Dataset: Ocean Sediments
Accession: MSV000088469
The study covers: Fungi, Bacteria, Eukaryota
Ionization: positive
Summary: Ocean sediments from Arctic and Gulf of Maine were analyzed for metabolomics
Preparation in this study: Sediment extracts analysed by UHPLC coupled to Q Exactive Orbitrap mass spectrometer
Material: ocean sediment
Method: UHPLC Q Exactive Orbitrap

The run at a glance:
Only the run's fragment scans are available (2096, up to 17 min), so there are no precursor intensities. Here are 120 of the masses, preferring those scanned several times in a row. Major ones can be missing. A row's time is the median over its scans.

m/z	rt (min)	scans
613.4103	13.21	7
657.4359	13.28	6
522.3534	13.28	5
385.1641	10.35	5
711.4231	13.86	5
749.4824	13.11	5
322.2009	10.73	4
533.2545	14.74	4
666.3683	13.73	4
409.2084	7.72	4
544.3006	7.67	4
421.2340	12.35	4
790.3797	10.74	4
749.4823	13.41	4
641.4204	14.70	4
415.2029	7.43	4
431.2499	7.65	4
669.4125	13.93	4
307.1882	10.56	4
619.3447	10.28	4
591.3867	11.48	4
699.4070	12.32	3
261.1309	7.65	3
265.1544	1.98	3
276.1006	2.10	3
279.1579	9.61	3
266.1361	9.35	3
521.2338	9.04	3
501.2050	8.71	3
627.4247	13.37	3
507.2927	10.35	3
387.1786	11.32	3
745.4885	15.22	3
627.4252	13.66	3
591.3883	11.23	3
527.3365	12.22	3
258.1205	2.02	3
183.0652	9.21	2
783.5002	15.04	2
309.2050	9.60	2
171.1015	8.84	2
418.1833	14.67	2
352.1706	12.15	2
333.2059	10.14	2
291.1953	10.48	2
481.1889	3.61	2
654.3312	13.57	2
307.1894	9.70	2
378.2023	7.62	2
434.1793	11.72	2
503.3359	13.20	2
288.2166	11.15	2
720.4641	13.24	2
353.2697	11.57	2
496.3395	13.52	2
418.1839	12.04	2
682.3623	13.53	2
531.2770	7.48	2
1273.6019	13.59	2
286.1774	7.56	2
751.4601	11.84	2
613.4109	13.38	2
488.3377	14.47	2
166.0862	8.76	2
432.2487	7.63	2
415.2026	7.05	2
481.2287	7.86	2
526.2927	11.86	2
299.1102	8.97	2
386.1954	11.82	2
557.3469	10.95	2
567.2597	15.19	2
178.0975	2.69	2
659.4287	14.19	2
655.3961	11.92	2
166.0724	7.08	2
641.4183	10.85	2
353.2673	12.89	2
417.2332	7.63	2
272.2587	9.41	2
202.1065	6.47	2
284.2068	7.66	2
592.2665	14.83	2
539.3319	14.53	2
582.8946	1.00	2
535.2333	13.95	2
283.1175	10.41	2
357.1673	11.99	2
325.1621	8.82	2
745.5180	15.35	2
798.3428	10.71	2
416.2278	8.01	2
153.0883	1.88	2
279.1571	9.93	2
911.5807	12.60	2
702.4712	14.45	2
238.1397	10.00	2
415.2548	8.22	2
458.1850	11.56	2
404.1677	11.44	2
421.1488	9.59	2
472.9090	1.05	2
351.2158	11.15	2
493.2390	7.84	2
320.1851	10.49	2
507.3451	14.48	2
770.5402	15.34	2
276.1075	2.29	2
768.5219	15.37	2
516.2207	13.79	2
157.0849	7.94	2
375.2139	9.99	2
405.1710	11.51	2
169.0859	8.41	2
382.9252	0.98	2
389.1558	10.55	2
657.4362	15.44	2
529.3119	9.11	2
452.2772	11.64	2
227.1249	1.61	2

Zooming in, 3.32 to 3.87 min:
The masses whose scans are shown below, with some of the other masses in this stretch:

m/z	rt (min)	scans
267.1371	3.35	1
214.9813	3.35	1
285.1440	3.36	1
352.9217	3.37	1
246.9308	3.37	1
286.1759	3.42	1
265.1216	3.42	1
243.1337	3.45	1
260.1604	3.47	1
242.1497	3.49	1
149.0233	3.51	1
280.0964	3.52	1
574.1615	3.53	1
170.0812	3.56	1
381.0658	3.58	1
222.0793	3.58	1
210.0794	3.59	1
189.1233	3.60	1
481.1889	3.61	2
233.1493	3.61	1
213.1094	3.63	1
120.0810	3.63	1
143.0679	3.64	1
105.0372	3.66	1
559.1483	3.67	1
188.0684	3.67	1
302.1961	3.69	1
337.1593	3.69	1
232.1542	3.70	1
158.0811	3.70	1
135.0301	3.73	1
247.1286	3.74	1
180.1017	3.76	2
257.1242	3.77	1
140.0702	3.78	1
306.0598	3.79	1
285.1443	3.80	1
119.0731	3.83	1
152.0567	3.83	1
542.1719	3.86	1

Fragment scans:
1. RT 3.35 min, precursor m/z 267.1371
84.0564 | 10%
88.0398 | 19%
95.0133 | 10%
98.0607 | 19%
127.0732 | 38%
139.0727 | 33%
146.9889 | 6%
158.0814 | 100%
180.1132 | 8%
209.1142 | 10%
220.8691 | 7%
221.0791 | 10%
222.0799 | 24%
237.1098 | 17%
Neutral losses: C2H7N to 222.0799. By mass alone: 95.0133 C5H3O2+, 88.0398 C3H6NO2+. Formula: undetermined. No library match.

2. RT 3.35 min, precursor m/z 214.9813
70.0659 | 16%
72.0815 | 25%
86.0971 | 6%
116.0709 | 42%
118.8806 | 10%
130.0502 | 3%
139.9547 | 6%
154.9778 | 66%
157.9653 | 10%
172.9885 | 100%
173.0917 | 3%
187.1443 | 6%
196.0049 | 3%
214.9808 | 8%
Formula: undetermined. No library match.

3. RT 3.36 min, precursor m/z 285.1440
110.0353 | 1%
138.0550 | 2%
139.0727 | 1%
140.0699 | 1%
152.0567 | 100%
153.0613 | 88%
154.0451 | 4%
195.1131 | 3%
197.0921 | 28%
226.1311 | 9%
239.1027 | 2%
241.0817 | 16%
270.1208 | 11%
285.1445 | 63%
Likely Palythene, CC=CNC1=C(OC)C(=NCC(=O)O)CC(O)(CO)C1 (C13H20N2O5, [M+H]+).

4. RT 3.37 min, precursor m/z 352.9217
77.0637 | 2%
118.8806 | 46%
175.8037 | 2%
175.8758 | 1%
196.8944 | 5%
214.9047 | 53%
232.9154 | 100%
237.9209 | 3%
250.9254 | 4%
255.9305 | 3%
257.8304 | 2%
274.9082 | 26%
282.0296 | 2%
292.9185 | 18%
Reads as inorganic or metal-containing ion. (p = 0.80)

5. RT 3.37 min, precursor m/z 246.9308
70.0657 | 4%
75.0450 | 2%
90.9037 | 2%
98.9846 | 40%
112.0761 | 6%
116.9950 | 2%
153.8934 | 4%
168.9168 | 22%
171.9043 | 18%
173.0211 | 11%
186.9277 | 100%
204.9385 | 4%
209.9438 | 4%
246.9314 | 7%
Reads as inorganic or metal-containing ion. (p = 0.80)

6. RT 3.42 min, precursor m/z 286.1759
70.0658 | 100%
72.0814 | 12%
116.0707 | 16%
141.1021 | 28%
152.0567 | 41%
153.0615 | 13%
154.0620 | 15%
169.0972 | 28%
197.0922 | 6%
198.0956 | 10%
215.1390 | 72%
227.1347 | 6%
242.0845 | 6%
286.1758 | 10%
Tentatively Ala-Pro-Val, CC(N)C(=O)N1CCCC1C(=O)NC(C(=O)O)C(C)C or a related isomer (C13H23N3O4, [M+H]+). (p = 0.63).
Peaks:
  m/z 70.0658 C4H8N+
  m/z 72.0814 C4H10N+
  m/z 116.0707 C5H10NO2+ loss of C8H14N2O2
  m/z 141.1021 C7H13N2O+ loss of C6H11NO3
  m/z 154.0620 C6H8N3O2+ loss of C7H16O2
  m/z 169.0972 C8H13N2O2+ loss of C5H11NO2
  m/z 197.0922 C9H13N2O3+ loss of C4H11NO
  m/z 215.1390 C10H19N2O3+ loss of C3H5NO
  m/z 286.1758 precursor

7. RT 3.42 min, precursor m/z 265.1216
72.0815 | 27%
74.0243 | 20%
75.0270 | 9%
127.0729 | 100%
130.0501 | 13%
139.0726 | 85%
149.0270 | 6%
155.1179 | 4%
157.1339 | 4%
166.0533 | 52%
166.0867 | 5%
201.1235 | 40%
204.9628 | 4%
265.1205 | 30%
By mass alone: 130.0501 C5H8NO3+. Formula: undetermined. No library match.

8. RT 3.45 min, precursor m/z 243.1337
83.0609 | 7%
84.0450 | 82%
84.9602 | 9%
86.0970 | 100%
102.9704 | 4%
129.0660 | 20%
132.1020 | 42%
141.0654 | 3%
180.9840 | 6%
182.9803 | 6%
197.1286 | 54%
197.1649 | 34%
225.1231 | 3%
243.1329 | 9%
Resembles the [M+H]+ spectrum of Pyroglutamylvaline (CC(C)C(NC(=O)C1CCC(=O)N1)C(=O)O, m/z 229.1183); the precursor differs by +CH2. Formula C11H18N2O4, [M+H]+. The formula is firmer than the structure.
Peaks:
  m/z 84.0450 C4H6NO+ loss of C7H13NO3
  m/z 86.0970 C5H12N+ loss of C6H7NO4
  m/z 129.0660 C5H9N2O2+ loss of C6H10O2
  m/z 132.1020 C6H14NO2+ loss of C5H5NO2
  m/z 197.1286 C10H17N2O2+ loss of CH2O2
  m/z 225.1231 C11H17N2O3+ loss of H2O
  m/z 243.1329 precursor

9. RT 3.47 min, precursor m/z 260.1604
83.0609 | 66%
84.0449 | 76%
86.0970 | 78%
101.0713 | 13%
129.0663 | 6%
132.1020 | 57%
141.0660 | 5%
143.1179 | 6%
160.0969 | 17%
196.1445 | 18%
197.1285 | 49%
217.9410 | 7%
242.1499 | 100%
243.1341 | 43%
Appears at about the same time as scan 8, and the two masses fit one molecule, C11H18N2O4, as [M+H]+ there and [M+NH4]+ here. The ion is then C11H22N3O4+.
Structure candidates for C11H21N3O4 [M+H]+, most likely first:
  Gln-Ile, CCC(C)C(NC(=O)C(N)CCC(N)=O)C(=O)O (0.10)
  Gln-Leu, CC(C)CC(NC(=O)C(N)CCC(N)=O)C(=O)O (0.06)
  not listed (0.84)
Peaks:
  m/z 83.0609 C4H7N2+ loss of C7H15NO4
  m/z 84.0449 C4H6NO+ loss of C7H16N2O3
  m/z 86.0970 C5H12N+ loss of C6H10N2O4
  m/z 101.0713 C4H9N2O+ loss of C7H13NO3
  m/z 129.0663 C5H9N2O2+ loss of C6H13NO2
  m/z 132.1020 C6H14NO2+ loss of C5H8N2O2
  m/z 141.0660 C6H9N2O2+ loss of C5H13NO2
  m/z 143.1179 C7H15N2O+ loss of C4H7NO3
  m/z 160.0969 C7H14NO3+ loss of C4H8N2O
  m/z 196.1445 C10H18N3O+ loss of CH2O2 + H2O
  m/z 197.1285 C10H17N2O2+ loss of CH5NO2
  m/z 242.1499 C11H20N3O3+ loss of H2O
  m/z 243.1341 C11H19N2O4+ loss of NH3

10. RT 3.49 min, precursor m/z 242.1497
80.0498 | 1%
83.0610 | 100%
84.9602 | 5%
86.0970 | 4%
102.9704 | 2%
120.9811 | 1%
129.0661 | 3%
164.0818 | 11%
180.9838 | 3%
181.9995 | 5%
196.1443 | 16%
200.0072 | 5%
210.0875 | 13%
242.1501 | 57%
The ion is C11H20N3O3+. Another ion of the same compound would help confirm this. (p = 0.98).
Peaks:
  m/z 83.0610 C4H7N2+ loss of C7H13NO3
  m/z 164.0818 C8H10N3O+
  m/z 196.1443 C10H18N3O+ loss of CH2O2
  m/z 242.1501 precursor

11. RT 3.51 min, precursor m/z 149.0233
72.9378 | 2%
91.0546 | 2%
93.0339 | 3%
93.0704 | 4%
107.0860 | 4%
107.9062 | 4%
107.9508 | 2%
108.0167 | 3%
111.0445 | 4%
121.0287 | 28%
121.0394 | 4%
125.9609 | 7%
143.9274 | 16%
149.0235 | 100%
The ion is C8H5O3+.

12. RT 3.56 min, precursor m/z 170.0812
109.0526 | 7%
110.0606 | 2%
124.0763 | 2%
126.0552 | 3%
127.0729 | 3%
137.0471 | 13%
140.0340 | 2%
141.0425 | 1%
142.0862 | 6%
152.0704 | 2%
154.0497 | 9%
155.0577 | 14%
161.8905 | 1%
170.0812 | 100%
Likely formula C8H11NO3 ([M+H]+, ion C8H12NO3+). (p = 0.89).
Peaks:
  m/z 109.0526 C6H7NO+•
  m/z 110.0606 C6H8NO+ loss of C2H4O2
  m/z 124.0763 C7H10NO+ loss of CH2O2
  m/z 126.0552 C6H8NO2+ loss of C2H4O
  m/z 137.0471 C7H7NO2+•
  m/z 140.0340 C6H6NO3+ loss of C2H6
  m/z 142.0862 C7H12NO2+ loss of CO
  m/z 152.0704 C8H10NO2+ loss of H2O
  m/z 154.0497 C7H8NO3+ loss of CH4
  m/z 155.0577 C7H9NO3+•
  m/z 170.0812 precursor

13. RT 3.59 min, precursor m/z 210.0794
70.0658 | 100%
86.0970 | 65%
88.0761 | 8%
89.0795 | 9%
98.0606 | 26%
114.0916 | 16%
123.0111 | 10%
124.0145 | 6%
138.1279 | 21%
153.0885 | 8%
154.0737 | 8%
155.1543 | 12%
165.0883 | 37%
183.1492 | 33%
Ion formula probably C7H16NO4S+. (p = 0.53).
Structure candidates for C7H15NO4S [M+H]+, most likely first:
  3[N-Morpholino]propane sulfonic acid, O=S(=O)(O)CCCN1CCOCC1 (0.18)
  not listed (0.82)
Peaks:
  m/z 70.0658 C4H8N+ loss of C3H8O4S
  m/z 86.0970 C5H12N+ loss of C2H4O4S
  m/z 88.0761 C4H10NO+ loss of C3H6O3S
  m/z 98.0606 C5H8NO+
  m/z 114.0916 C6H12NO+ loss of CH4O3S
  m/z 123.0111 C3H7O3S+ loss of C4H9NO

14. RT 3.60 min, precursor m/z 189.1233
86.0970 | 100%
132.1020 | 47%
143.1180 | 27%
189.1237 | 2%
Likely formula C8H16N2O3 ([M+H]+, ion C8H17N2O3+). (p = 0.98).
Structure candidates for C8H16N2O3 [M+H]+, most likely first:
  Gly-Ile, CCC(C)C(NC(=O)CN)C(=O)O (0.16)
  Gly-Leu, CC(C)CC(NC(=O)CN)C(=O)O (0.12)
  not listed (0.72)
Peaks:
  m/z 86.0970 C5H12N+ loss of C3H5NO3
  m/z 132.1020 C6H14NO2+ loss of C2H3NO
  m/z 143.1180 C7H15N2O+ loss of CH2O2
  m/z 189.1237 precursor

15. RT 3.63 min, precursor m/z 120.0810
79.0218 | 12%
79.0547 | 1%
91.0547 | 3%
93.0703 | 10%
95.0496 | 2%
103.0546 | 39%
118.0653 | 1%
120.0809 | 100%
The ion is C8H10N+. (p = 1.00).
Peaks:
  m/z 91.0547 C7H7+ loss of CH3N
  m/z 93.0703 C7H9+ loss of HCN
  m/z 103.0546 C8H7+ loss of NH3
  m/z 120.0809 precursor

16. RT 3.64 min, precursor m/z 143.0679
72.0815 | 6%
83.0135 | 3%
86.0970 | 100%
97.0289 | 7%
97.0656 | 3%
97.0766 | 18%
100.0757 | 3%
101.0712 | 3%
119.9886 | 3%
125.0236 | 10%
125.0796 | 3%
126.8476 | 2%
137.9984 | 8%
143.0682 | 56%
By mass alone: 97.0766 C5H9N2+, 97.0289 C5H5O2+. Formula: undetermined. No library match.

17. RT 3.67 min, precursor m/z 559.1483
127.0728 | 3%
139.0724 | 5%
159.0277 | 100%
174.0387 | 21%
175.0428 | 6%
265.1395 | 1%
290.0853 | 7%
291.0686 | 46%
The ion is C20H24N8NaO10+. (p = 0.99).
Peaks:
  m/z 174.0387 C5H5N5NaO+

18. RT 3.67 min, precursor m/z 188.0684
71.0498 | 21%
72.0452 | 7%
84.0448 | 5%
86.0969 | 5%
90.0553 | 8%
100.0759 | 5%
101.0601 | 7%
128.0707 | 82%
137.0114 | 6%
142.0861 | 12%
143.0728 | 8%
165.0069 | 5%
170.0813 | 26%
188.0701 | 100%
By mass alone: 100.0759 C5H10NO+, 90.0553 C3H8NO2+, 84.0448 C4H6NO+, 71.0498 C4H7O+. Formula: undetermined. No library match.

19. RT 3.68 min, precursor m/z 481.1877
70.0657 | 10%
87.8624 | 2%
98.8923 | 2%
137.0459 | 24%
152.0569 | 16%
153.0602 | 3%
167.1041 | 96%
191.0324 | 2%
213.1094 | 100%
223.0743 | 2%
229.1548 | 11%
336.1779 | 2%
By mass alone: 137.0459 C5H5N4O+, 70.0657 C4H8N+. Formula: undetermined. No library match.

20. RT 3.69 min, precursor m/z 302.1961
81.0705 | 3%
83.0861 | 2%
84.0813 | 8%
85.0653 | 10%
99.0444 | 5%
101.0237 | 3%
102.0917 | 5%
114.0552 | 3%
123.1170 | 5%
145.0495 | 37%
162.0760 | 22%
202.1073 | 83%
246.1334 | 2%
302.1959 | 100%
Likely CC1(C)CC(O)CC(C)(C)N1CCOC(=O)CCC(=O)O (C15H27NO5, [M+H]+). (p = 0.73).
Structure candidates for C15H27NO5 [M+H]+, most likely first:
  CC1(C)CC(O)CC(C)(C)N1CCOC(=O)CCC(=O)O (0.73)
  not listed (0.27)
Peaks:
  m/z 81.0705 C6H9+
  m/z 84.0813 C5H10N+ tetrahydropyridinium (piperidine type)
  m/z 85.0653 C5H9O+
  m/z 99.0444 C5H7O2+
  m/z 102.0917 C5H12NO+
  m/z 123.1170 C9H15+ loss of C6H13NO5
  m/z 145.0495 C6H9O4+ (*CCOC(=O)CCC(=O)O)
  m/z 162.0760 C6H12NO4+ loss of C9H16O
  m/z 202.1073 C9H16NO4+ loss of C6H12O
  m/z 302.1959 precursor

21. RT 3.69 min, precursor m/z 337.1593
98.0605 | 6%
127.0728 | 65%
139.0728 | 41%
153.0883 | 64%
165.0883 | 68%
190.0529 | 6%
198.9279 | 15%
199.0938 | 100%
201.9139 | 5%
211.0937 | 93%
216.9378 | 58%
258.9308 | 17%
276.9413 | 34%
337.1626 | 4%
By mass alone: 98.0605 C5H8NO+. Formula: undetermined. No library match.

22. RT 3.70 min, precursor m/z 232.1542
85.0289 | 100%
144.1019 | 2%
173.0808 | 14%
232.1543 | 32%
The ion is C11H22NO4+. (p = 1.00).
Peaks:
  m/z 85.0289 C4H5O2+ loss of C7H17NO2
  m/z 173.0808 C8H13O4+ loss of C3H9N
  m/z 232.1543 precursor

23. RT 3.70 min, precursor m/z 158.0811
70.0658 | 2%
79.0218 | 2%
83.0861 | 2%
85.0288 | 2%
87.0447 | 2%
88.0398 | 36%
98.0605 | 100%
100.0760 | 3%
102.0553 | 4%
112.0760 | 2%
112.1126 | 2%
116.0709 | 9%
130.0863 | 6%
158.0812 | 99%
The ion is C7H12NO3+. (p = 1.00).
Structure candidates for C7H13NO4 [M+H-H2O]+, most likely first:
  CC(CC(=O)O)NC(C)C(=O)O (0.13)
  not listed (0.87)
Peaks:
  m/z 88.0398 C3H6NO2+ loss of C4H6O
  m/z 98.0605 C5H8NO+ loss of C2H4O2
  m/z 102.0553 C4H8NO2+ loss of C3H4O
  m/z 116.0709 C5H10NO2+ loss of C2H2O
  m/z 130.0863 C6H12NO2+ loss of CO
  m/z 158.0812 precursor

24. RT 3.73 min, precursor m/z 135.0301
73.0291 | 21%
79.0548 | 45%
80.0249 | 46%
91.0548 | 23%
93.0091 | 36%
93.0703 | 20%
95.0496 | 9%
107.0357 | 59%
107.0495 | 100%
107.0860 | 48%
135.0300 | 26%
Neutral losses: CO to 107.0357. By mass alone: 107.0357 C4H3N4+, 80.0249 C3H2N3+. Formula: undetermined. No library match.

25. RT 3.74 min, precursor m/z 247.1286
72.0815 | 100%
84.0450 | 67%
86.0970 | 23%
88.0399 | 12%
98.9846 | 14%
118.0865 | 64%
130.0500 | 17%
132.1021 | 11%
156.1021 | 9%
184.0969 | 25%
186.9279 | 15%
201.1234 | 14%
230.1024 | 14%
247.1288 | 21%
Likely formula C10H18N2O5 ([M+H]+, ion C10H19N2O5+). (p = 0.94).
Structure candidates for C10H18N2O5 [M+H]+, most likely first:
  gamma-glutamylvaline, CC(C)C(NC(=O)CCC(N)C(=O)O)C(=O)O (0.51)
  2-amino-5-[[(1S)-1-carboxybutyl]amino]-5-oxopentanoic acid, CCCC(NC(=O)CCC(N)C(=O)O)C(=O)O (0.05)
  H-glu-val-oh, CC(C)C(NC(=O)C(N)CCC(=O)O)C(=O)O (0.03)
  not listed (0.41)
Peaks:
  m/z 72.0815 C4H10N+ loss of C6H9NO5
  m/z 84.0450 C4H6NO+ loss of C6H13NO4
  m/z 86.0970 C5H12N+ loss of C5H7NO5
  m/z 88.0399 C3H6NO2+ loss of C7H13NO3
  m/z 118.0865 C5H12NO2+ loss of C5H7NO3
  m/z 130.0500 C5H8NO3+ loss of C5H11NO2
  m/z 132.1021 C6H14NO2+ loss of C4H5NO3
  m/z 156.1021 C8H14NO2+ loss of C2H5NO3
  m/z 184.0969 C9H14NO3+ loss of CH5NO2
  m/z 201.1234 C9H17N2O3+ loss of CH2O2
  m/z 230.1024 C10H16NO5+ loss of NH3
  m/z 247.1288 precursor

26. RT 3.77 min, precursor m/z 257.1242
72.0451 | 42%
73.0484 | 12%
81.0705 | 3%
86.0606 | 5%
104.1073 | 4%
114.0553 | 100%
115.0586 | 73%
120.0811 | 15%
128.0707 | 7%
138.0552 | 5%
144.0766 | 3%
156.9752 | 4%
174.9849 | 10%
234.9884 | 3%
Ion formula probably C10H17N4O4+. (p = 0.51).
Peaks:
  m/z 72.0451 C3H6NO+ loss of C7H11N3O3
  m/z 86.0606 C4H8NO+ loss of C6H9N3O3
  m/z 104.1073 C5H14NO+ loss of C5H3N3O3
  m/z 114.0553 C5H8NO2+ loss of C5H9N3O2
  m/z 120.0811 C8H10N+ loss of C2H7N3O4
  m/z 128.0707 C6H10NO2+ loss of C4H7N3O2
  m/z 138.0552 C7H8NO2+ loss of C3H9N3O2

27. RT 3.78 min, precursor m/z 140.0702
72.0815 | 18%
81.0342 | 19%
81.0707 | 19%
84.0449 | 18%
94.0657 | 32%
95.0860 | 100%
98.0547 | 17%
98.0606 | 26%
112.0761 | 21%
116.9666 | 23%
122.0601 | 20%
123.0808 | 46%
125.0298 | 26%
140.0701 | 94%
The ion is C7H10NO2+.

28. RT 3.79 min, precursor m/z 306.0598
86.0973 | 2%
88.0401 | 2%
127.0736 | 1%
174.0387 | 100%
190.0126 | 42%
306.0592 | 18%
Formula: undetermined. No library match.

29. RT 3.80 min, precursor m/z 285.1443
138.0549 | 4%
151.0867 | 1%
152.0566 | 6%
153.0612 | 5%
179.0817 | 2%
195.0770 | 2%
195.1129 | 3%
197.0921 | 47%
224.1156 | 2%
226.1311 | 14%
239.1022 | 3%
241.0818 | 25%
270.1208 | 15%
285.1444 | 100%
Putatively Palythene (C13H20N2O5, [M+H]+): CC=CNC1=C(OC)C(=NCC(=O)O)CC(O)(CO)C1 The isomer CCC=NC1=C(OC)C(=NCC(=O)O)CC(O)(CO)C1 fits about as well.
Peaks:
  m/z 138.0549 C7H8NO2+ loss of C6H13NO3
  m/z 179.0817 C9H11N2O2+ loss of C4H10O3
  m/z 195.1129 C10H15N2O2+ loss of C3H6O3
  m/z 197.0921 C9H13N2O3+ loss of C4H8O2
  m/z 226.1311 C11H18N2O3+•
  m/z 239.1022 C11H15N2O4+ loss of C2H6O
  m/z 241.0818 C10H13N2O5+ loss of C3H8
  m/z 270.1208 C12H18N2O5+•
  m/z 285.1444 precursor

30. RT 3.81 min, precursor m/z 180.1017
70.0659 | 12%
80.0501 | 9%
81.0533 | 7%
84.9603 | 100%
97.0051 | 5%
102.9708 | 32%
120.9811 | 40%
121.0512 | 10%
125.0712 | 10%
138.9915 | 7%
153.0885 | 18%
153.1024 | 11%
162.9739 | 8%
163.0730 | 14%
Likely formula C10H13NO2 ([M+H]+, ion C10H14NO2+). Some main peaks are unassigned, so the spectrum may be mixed.

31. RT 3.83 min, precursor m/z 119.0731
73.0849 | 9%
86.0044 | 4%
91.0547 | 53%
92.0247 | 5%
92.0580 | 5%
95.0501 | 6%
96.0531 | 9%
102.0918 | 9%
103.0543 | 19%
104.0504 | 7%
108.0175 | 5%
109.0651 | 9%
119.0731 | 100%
By mass alone: 103.0543 C8H7+, 91.0547 C7H7+. Possible markers: 91.0547 (benzyl or tropylium). Formula: undetermined. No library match.

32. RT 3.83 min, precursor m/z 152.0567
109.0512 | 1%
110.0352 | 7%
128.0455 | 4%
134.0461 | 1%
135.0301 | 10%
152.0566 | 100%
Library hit: guanine; C5H5N5O; [M+H]+; Nc1nc(=O)c2[nH]cnc2[nH]1.
Peaks:
  m/z 109.0512 C4H5N4+ loss of HNCO
  m/z 110.0352 C4H4N3O+ loss of CH2N2
  m/z 134.0461 C5H4N5+ loss of H2O
  m/z 135.0301 C5H3N4O+ loss of NH3
  m/z 152.0566 precursor

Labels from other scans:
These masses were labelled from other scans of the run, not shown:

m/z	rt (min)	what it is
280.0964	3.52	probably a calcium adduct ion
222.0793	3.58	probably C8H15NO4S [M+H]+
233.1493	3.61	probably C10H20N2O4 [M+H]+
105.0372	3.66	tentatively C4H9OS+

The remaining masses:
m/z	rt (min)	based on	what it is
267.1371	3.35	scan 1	unknown
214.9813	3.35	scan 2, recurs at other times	unknown (perhaps background, or a peak's tail)
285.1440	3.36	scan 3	likely Palythene, C13H20N2O5 [M+H]+
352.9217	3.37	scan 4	probably an inorganic or metal-containing ion
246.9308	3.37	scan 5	probably an inorganic or metal-containing ion
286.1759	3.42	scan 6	tentatively Ala-Pro-Val or an isomer, C13H23N3O4 [M+H]+
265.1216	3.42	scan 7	unknown
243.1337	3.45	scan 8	probably C11H18N2O4 [M+H]+
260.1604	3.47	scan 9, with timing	probably [M+NH4]+ of the molecule that gives 243.1337 (C11H18N2O4)
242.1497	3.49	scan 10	probably C11H20N3O3+
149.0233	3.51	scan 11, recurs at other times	probably C8H5O3+ (perhaps background, or a peak's tail)
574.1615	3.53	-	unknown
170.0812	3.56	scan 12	probably C8H11NO3 [M+H]+
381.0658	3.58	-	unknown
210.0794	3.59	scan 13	tentatively C7H16NO4S+
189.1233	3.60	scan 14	probably C8H16N2O3 [M+H]+
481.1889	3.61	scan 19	unknown
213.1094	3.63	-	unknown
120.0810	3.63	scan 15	C8H10N+
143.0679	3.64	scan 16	unknown
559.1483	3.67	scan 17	C20H24N8NaO10+
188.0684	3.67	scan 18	unknown
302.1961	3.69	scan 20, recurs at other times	likely CC1(C)CC(O)CC(C)(C)N1CCOC(=O)CCC(=O)O, C15H27NO5 [M+H]+, usually a lab contaminant (perhaps background, or a peak's tail)
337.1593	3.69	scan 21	unknown
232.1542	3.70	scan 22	C11H22NO4+
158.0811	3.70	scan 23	C7H12NO3+
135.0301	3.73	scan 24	unknown
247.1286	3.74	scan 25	probably C10H18N2O5 [M+H]+
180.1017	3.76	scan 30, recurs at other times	probably C10H13NO2 [M+H]+ (the spectrum may be mixed) (perhaps background, or a peak's tail)
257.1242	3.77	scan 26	tentatively C10H17N4O4+
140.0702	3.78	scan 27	probably C7H10NO2+
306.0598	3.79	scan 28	unknown
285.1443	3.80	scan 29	putatively Palythene or an isomer, C13H20N2O5 [M+H]+
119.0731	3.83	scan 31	unknown
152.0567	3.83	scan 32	putatively guanine, C5H5N5O [M+H]+
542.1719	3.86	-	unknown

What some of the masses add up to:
- At 3.45 min, 2 masses probably come from one molecule, C11H18N2O4: 243.1337 [M+H]+ and 260.1604 [M+NH4]+.